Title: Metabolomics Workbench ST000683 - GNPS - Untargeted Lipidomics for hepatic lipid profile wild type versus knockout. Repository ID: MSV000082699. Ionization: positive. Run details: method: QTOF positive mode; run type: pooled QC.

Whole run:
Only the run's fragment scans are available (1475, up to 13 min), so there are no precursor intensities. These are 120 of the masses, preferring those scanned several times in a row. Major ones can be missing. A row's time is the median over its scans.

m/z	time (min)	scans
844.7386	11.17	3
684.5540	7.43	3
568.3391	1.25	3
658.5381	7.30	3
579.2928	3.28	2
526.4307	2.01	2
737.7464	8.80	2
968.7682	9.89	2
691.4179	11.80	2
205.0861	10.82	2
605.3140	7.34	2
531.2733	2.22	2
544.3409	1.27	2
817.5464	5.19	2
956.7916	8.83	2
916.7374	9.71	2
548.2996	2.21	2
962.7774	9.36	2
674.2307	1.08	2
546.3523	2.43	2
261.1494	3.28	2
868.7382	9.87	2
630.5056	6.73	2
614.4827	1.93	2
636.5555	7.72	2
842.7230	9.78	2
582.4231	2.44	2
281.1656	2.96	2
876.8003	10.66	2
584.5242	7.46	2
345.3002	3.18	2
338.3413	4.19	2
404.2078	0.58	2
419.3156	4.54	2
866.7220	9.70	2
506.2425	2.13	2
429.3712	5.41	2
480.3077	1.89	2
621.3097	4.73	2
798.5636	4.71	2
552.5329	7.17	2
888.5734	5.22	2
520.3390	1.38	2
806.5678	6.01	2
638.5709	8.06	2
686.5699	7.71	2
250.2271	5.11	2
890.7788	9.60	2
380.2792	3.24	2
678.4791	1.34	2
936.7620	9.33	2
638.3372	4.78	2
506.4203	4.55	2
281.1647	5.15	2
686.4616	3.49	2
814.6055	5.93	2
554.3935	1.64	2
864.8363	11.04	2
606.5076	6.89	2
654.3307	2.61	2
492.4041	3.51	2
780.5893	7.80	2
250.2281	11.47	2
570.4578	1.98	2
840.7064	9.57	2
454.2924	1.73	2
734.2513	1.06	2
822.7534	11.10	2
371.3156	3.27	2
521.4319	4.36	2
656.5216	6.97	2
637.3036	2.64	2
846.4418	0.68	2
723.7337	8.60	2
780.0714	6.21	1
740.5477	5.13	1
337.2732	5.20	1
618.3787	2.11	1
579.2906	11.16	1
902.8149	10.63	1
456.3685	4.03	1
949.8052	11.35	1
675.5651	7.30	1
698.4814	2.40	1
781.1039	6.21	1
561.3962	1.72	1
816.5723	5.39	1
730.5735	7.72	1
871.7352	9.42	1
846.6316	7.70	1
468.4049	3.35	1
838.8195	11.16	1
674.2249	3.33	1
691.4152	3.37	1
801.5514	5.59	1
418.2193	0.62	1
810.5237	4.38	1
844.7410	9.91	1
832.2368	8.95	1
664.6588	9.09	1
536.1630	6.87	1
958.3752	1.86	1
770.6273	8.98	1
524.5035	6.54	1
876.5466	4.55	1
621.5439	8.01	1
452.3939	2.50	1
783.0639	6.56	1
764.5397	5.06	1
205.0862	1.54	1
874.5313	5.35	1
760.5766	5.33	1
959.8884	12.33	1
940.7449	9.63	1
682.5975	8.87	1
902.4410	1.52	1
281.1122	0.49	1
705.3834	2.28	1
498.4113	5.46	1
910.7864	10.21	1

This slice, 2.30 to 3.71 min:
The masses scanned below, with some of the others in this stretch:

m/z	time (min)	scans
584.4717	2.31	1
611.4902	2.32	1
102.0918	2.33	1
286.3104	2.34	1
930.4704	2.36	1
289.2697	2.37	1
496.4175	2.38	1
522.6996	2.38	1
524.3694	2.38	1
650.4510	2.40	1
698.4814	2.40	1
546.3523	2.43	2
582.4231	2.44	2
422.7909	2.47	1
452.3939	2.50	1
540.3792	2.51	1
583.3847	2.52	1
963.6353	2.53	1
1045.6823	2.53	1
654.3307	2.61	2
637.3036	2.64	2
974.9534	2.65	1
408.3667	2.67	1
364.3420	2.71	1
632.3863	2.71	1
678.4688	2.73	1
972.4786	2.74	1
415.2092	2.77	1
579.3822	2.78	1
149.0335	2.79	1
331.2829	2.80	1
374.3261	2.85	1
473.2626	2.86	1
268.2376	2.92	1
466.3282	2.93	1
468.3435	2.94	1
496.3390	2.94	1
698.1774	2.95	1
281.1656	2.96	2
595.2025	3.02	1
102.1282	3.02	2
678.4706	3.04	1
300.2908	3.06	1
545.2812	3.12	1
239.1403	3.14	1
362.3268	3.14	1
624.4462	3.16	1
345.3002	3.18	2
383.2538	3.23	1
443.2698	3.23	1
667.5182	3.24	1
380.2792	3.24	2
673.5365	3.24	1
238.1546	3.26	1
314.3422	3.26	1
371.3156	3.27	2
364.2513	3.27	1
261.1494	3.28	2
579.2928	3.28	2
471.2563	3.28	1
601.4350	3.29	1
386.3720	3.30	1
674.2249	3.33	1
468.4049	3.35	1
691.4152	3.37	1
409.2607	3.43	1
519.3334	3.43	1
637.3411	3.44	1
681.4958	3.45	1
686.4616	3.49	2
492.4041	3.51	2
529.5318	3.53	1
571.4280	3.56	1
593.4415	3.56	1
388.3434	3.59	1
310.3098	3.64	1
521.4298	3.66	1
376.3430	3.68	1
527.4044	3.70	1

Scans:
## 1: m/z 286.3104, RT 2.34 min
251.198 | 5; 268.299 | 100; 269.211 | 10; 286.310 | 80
C18H40NO+; most likely C18H39NO as [M+H]+. No structure assigned.
Fragment ions:
- 268.299: C18H38N+ (loss of H2O)
- 286.310: C18H40NO+ precursor

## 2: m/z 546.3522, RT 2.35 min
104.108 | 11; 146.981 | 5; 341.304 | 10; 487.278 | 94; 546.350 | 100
LPC 18:0, C26H54NO7P, [M+Na]+ (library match). Branching and the place of the chain on the backbone are not determined.
Fragment ions:
- 104.108: C5H14NO+
- 146.981: C2H5NaO4P+
- 341.304: C21H41O3+
- 487.278: C23H45NaO7P+ (loss of C3H9N)
- 546.350: C26H54NNaO7P+ precursor

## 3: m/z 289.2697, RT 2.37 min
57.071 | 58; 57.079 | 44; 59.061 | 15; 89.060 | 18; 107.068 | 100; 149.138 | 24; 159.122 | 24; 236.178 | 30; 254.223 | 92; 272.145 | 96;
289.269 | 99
Small ions: 89.060 C4H9O2+, 59.061 C2H7N2+. Commonly read as 89.060 (polyethylene glycol unit), though other structures fit.

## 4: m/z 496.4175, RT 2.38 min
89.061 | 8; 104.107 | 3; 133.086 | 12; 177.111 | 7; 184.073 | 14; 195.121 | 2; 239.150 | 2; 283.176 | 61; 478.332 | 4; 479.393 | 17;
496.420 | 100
C26H58NO7+; most likely C26H54O7 as [M+NH4]+. No structure assigned.
Structure candidates for C26H54O7 [M+NH4]+, most likely first:
- 3,6,9,12,15,18-Hexaoxadotriacontan-1-ol, CCCCCCCCCCCCCCOCCOCCOCCOCCOCCOCCO 0.48
- CCCCCCCCCCCCC(C)OCCOCCOCCOCCOCCOCCO (in silico) 0.05
- not listed 0.47
Fragment ions:
- 283.176: C12H27O7+
- 479.393: C26H55O7+ (loss of NH3)
- 496.420: C26H58NO7+ precursor

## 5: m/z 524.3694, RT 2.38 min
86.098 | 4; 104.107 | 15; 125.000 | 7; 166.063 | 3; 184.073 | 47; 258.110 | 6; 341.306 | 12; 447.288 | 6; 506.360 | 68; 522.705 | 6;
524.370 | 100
Appears at about the same time as scan 2, and together they fit one molecule, C26H54NO7P, as [M+Na]+ there and [M+H]+ here. LPC 18:0, C26H54NO7P, [M+H]+; lysophosphatidylcholine by its class-specific fragments.
Fragment ions:
- 104.107: C5H14NO+
- 125.000: C2H6O4P+
- 166.063: C5H13NO3P+
- 184.073: C5H15NO4P+
- 258.110: C8H21NO6P+
- 341.306: C21H41O3+ (loss of C5H14NO4P)
- 447.288: C23H44O6P+
- 506.360: C26H53NO6P+ (loss of H2O)
- 524.370: C26H55NO7P+ precursor

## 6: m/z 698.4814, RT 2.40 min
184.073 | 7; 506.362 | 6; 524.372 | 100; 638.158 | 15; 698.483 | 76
Formula candidates: C38H68NO10+, score 0.27.

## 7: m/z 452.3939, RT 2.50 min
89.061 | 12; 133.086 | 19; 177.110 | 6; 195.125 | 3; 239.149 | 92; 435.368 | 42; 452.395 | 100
C24H54NO6+; most likely C24H50O6 as [M+NH4]+. No structure assigned.
Structure candidates for C24H50O6 [M+NH4]+, most likely first:
- CCCCCCCCCCCCCCOCCOCCOCCOCCOCCO 0.43
- CCCCCCCCCCCCC(C)OCCOCCOCCOCCOCCO (in silico) 0.05
- not listed 0.52
Fragment ions:
- 239.149: C10H23O6+
- 435.368: C24H51O6+ (loss of NH3)
- 452.395: C24H54NO6+ precursor

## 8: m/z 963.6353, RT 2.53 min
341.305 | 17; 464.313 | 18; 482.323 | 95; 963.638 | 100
The ion is C46H97N2O14P2+.
Fragment ions:
- 341.305: C21H41O3+
- 464.313: C23H47NO6P+
- 963.638: C46H97N2O14P2+ precursor

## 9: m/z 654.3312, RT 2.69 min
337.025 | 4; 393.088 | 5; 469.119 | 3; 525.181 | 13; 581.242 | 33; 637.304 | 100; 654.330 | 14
Tentatively CC(C)(C)c1ccc(OP2(=O)OCC3(CO2)COP(=O)(Oc2ccc(C(C)(C)C)cc2C(C)(C)C)OC3)c(C(C)(C)C)c1 (C33H50O8P2, [M+NH4]+).
Structure candidates for C33H50O8P2 [M+NH4]+, most likely first:
- CC(C)(C)c1ccc(OP2(=O)OCC3(CO2)COP(=O)(Oc2ccc(C(C)(C)C)cc2C(C)(C)C)OC3)c(C(C)(C)C)c1 0.63
- not listed 0.37
Fragment ions:
- 393.088: C15H23O8P2+
- 525.181: C25H35O8P2+ (loss of C8H19N)
- 581.242: C29H43O8P2+ (loss of C4H11N)
- 637.304: C33H51O8P2+ (loss of NH3)
- 654.330: C33H54NO8P2+ precursor

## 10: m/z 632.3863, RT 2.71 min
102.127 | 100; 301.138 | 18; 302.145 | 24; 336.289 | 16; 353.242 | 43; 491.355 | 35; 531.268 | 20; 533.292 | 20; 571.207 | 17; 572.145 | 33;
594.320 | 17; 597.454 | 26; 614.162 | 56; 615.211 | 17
Unknown.

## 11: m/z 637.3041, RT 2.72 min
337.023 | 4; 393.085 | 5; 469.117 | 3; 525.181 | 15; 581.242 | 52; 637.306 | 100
Elutes with scan 9, and together they fit one molecule, C33H50O8P2, as [M+NH4]+ there and [M+H]+ here. That would make the ion C33H51O8P2+.
Fragment ions:
- 337.023: C11H15O8P2+
- 393.085: C15H23O8P2+
- 469.117: C21H27O8P2+ (loss of C12H24)
- 525.181: C25H35O8P2+ (loss of C8H16)
- 581.242: C29H43O8P2+ (loss of C4H8)
- 637.306: C33H51O8P2+ precursor

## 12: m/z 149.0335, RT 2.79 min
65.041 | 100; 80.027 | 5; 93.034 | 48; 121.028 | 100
Best ion formula, uncertain: C7H5N2O2+.

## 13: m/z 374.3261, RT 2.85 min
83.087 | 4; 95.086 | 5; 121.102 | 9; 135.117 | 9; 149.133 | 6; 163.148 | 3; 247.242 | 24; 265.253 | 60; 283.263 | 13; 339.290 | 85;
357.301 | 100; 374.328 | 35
Lipid MG 18:1 (C21H40O4, [M+NH4]+); chains and positions are not fixed.
Fragment ions:
- 95.086: C7H11+
- 121.102: C9H13+
- 135.117: C10H15+
- 149.133: C11H17+
- 247.242: C18H31+
- 265.253: C18H33O+
- 283.263: C18H35O2+ (loss of C3H9NO2)
- 339.290: C21H39O3+ (loss of H2O + NH3)
- 357.301: C21H41O4+ (loss of NH3)
- 374.328: C21H44NO4+ precursor

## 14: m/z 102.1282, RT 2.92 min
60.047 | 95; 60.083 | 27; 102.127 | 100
Best ion formula, uncertain: C6H16N+.

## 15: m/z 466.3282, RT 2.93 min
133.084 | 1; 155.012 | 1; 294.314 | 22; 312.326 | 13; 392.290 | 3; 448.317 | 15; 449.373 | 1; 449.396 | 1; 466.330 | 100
C23H49NO6P+; most likely C23H48NO6P as [M+H]+. No structure assigned. Class: Glycerophospholipids.
Fragment ions:
- 294.314: C20H40N+ (loss of C3H9O6P)
- 312.326: C20H42NO+ (loss of C3H7O5P)
- 448.317: C23H47NO5P+ (loss of H2O)
- 466.330: C23H49NO6P+ precursor

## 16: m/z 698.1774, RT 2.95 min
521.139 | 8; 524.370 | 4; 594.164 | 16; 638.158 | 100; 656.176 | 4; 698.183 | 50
Precursor loses C2H4O2 to 638.158. Formula candidates: C26H36NO21+, score 0.30.

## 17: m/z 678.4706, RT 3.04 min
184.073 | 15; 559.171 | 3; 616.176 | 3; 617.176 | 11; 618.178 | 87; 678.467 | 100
Best ion formula, uncertain: C35H69NO9P+.

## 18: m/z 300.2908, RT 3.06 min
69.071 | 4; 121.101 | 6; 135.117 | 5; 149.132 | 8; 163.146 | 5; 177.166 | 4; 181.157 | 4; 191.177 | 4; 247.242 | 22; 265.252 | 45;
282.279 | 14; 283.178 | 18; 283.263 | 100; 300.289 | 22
The ion is C18H38NO2+.
Fragment ions:
- 121.101: C9H13+
- 135.117: C10H15+
- 149.132: C11H17+
- 247.242: C18H31+ (loss of 2 H2O + NH3)
- 265.252: C18H33O+ (loss of H2O + NH3)
- 282.279: C18H36NO+ (loss of H2O)
- 283.263: C18H35O2+ (loss of NH3)
- 300.289: C18H38NO2+ precursor

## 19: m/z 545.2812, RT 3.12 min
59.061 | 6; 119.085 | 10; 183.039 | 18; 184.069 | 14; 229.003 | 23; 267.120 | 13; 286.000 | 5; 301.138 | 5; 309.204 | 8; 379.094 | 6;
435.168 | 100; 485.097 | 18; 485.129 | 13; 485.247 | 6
Small ions: 119.085 C9H11+, 59.061 C2H7N2+.

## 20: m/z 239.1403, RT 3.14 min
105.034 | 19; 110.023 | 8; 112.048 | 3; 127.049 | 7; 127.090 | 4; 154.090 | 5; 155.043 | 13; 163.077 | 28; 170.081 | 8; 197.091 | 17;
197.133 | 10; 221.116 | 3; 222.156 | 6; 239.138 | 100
Small ions: 110.023 C5H4NO2+.

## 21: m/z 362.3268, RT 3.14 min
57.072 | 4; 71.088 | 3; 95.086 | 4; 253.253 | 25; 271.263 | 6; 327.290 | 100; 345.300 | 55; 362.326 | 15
Likely the lipid MG 17:0 (C20H40O4, [M+NH4]+).
Fragment ions:
- 253.253: C17H33O+
- 271.263: C17H35O2+ (loss of C3H9NO2)
- 327.290: C20H39O3+ (loss of H2O + NH3)
- 345.300: C20H41O4+ (loss of NH3)
- 362.326: C20H44NO4+ precursor

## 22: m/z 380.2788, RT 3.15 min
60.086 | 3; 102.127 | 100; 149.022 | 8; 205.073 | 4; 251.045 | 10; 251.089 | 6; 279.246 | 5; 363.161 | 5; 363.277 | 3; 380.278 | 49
Small ions: 102.127 C6H16N+. Formula candidates: C22H38NO4+, score 0.24.

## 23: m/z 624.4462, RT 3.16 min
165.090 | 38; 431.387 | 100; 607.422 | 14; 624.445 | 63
C35H62NO8+; most likely C35H58O8 as [M+NH4]+. No structure assigned.
Structure candidates for C35H58O8 [M+NH4]+, most likely first:
- Cc1c(C)c2c(c(C)c1OC1OC(C(=O)O)C(O)C(O)C1O)CCC(C)(CCCC(C)CCCC(C)CCCC(C)C)O2 (in silico) 0.23
- not listed 0.77
Fragment ions:
- 165.090: C10H13O2+
- 431.387: C29H51O2+ (loss of C6H11NO6)
- 607.422: C35H59O8+ (loss of NH3)
- 624.445: C35H62NO8+ precursor

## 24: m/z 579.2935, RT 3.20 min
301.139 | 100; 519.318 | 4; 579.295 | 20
The ion is C32H44NaO8+. A better scan would help confirm this.

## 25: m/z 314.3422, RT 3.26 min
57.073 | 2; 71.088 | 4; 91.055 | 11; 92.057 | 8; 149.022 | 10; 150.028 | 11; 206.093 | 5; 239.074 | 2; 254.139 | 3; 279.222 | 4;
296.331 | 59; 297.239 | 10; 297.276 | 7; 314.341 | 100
Best ion formula, uncertain: C20H44NO+.
Structure candidates for C20H43NO [M+H]+, most likely first:
- Paecilaminol, CCC(C)CC(C)CCCCCCCCCCC(O)C(C)N 0.23
- not listed 0.77
Fragment ions:
- 296.331: C20H42N+ (loss of H2O)
- 314.341: C20H44NO+ precursor

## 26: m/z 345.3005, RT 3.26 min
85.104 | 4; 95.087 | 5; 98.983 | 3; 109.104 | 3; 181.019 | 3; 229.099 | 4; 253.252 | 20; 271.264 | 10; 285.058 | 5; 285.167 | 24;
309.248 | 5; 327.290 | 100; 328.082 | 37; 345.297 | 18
Comes out with scan 21, and together they fit one molecule, C20H40O4, as [M+NH4]+ there and [M+H]+ here. A weak lead: MG 17:0, C20H40O4, [M+H]+.
Fragment ions:
- 253.252: C17H33O+ (loss of C3H8O3)
- 271.264: C17H35O2+ (loss of C3H6O2)
- 327.290: C20H39O3+ (loss of H2O)
- 345.297: C20H41O4+ precursor

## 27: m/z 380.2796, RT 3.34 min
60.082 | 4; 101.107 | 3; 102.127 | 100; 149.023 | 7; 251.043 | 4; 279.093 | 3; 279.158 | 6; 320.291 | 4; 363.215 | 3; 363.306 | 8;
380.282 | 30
Formula candidates: C22H38NO4+, score 0.74. Assuming C22H38NO4+: peaks explained: 279.158 C16H23O4+, 149.023 C8H5O3+, 102.127 C6H16N+.

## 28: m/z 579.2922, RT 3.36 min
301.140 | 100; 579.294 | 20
The ion is C32H44NaO8+.
Fragment ions:
- 301.140: C16H22NaO4+
- 579.294: C32H44NaO8+ precursor

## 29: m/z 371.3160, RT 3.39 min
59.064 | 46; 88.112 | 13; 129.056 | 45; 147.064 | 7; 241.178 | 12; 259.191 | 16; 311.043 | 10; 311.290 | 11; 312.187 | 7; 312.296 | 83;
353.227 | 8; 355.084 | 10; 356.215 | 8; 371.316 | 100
The ion is C22H43O4+. A better scan would help confirm this.

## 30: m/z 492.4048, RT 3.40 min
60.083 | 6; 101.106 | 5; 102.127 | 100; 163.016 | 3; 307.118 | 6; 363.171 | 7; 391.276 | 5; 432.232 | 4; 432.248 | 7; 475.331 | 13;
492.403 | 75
Best ion formula, uncertain: C30H54NO4+. A better scan would help confirm this.

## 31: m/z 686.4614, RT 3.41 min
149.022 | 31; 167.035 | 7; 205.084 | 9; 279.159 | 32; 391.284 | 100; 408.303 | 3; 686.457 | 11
Best ion formula, uncertain: C40H64NO8+. Another ion of the same compound would help confirm this.
Fragment ions:
- 149.022: C8H5O3+
- 167.035: C8H7O4+
- 279.159: C16H23O4+
- 391.284: C24H39O4+
- 686.457: C40H64NO8+ precursor

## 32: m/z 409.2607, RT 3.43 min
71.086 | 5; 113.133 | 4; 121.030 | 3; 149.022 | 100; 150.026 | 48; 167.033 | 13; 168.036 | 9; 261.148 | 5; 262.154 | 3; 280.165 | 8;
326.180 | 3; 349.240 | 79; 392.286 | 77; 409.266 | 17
Precursor loses C2H4O2 to 349.240. Small ions: 71.086 C5H11+.

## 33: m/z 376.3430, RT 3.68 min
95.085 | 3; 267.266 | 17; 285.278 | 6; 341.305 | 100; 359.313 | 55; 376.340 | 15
Best ion formula, uncertain: C21H46NO4+. Another ion of the same compound would help confirm this.
Fragment ions:
- 285.278: C18H37O2+ (loss of C3H9NO2)
- 341.305: C21H41O3+ (loss of H2O + NH3)
- 376.340: C21H46NO4+ precursor

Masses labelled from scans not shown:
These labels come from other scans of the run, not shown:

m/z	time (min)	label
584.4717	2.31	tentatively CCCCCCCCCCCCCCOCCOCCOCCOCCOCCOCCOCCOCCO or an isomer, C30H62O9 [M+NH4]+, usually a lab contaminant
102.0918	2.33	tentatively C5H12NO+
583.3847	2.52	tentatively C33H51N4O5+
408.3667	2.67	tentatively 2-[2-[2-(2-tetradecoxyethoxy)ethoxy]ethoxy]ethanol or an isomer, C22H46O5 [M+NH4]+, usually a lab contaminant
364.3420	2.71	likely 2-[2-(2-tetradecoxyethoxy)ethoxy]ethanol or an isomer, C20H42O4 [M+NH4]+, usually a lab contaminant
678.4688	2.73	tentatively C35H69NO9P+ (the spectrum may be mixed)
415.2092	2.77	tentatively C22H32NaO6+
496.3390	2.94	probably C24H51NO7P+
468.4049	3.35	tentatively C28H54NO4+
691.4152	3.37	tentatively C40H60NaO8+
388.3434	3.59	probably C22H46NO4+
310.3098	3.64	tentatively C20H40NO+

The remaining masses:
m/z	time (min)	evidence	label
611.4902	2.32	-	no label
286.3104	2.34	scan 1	probably C18H39NO [M+H]+
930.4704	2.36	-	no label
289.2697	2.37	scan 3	no label
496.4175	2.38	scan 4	probably C26H54O7 [M+NH4]+
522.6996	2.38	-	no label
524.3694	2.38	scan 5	LPC 18:0, C26H54NO7P [M+H]+
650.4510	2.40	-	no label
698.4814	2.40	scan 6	no label
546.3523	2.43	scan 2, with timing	probably [M+Na]+ of the molecule that gives 524.3694 (LPC 18:0)
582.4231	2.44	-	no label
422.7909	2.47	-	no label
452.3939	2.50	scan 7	probably C24H50O6 [M+NH4]+
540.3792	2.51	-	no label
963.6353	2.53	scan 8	C46H97N2O14P2+
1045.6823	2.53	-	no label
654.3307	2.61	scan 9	tentatively CC(C)(C)c1ccc(OP2(=O)OCC3(CO2)COP(=O)(Oc2ccc(C(C)(C)C)cc2C(C)(C)C)OC3)c(C(C)(C)C)c1, C33H50O8P2 [M+NH4]+, usually a lab contaminant
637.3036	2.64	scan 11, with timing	probably [M+H]+ of the molecule that gives 654.3307 (C33H50O8P2), usually a lab contaminant
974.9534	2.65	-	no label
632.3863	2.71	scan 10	no label
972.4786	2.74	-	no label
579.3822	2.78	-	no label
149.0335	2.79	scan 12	tentatively C7H5N2O2+
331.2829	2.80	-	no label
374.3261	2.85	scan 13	MG 18:1, C21H40O4 [M+NH4]+
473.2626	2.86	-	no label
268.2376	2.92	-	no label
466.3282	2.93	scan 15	probably C23H48NO6P [M+H]+
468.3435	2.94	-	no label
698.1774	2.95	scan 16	no label
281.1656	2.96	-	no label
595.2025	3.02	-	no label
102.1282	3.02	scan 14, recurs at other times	tentatively C6H16N+ (perhaps background, or a peak's tail)
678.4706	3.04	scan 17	tentatively C35H69NO9P+
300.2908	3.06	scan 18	C18H38NO2+
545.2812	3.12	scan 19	no label
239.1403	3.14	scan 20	no label
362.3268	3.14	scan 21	likely MG 17:0, C20H40O4 [M+NH4]+
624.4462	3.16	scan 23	probably C35H58O8 [M+NH4]+
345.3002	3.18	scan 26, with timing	probably [M+H]+ of the molecule that gives 362.3268 (likely MG 17:0)
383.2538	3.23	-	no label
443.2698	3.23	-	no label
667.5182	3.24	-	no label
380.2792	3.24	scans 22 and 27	no label
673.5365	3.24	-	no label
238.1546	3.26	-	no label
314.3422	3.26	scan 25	tentatively C20H44NO+
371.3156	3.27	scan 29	probably C22H43O4+
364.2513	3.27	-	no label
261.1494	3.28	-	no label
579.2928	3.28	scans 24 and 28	probably C32H44NaO8+
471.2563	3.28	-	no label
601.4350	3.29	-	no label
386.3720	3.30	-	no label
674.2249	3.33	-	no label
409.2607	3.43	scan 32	no label
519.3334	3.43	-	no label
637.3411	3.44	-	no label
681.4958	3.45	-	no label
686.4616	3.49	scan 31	tentatively C40H64NO8+
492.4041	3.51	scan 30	tentatively C30H54NO4+
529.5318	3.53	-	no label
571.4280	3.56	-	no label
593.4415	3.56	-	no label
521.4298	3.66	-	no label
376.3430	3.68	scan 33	tentatively C21H46NO4+
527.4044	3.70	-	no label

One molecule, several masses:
- At 2.38 min, 2 masses probably come from one molecule, LPC 18:0 (C26H54NO7P): 524.3694 [M+H]+ and 546.3523 [M+Na]+.
- At 2.61 min, 2 masses probably come from one molecule, tentatively CC(C)(C)c1ccc(OP2(=O)OCC3(CO2)COP(=O)(Oc2ccc(C(C)(C)C)cc2C(C)(C)C)OC3)c(C(C)(C)C)c1 (C33H50O8P2), usually a lab contaminant: 654.3307 [M+NH4]+ and 637.3036 [M+H]+.
- At 3.14 min, 2 masses probably come from one molecule, likely MG 17:0 (C20H40O4): 362.3268 [M+NH4]+ and 345.3002 [M+H]+.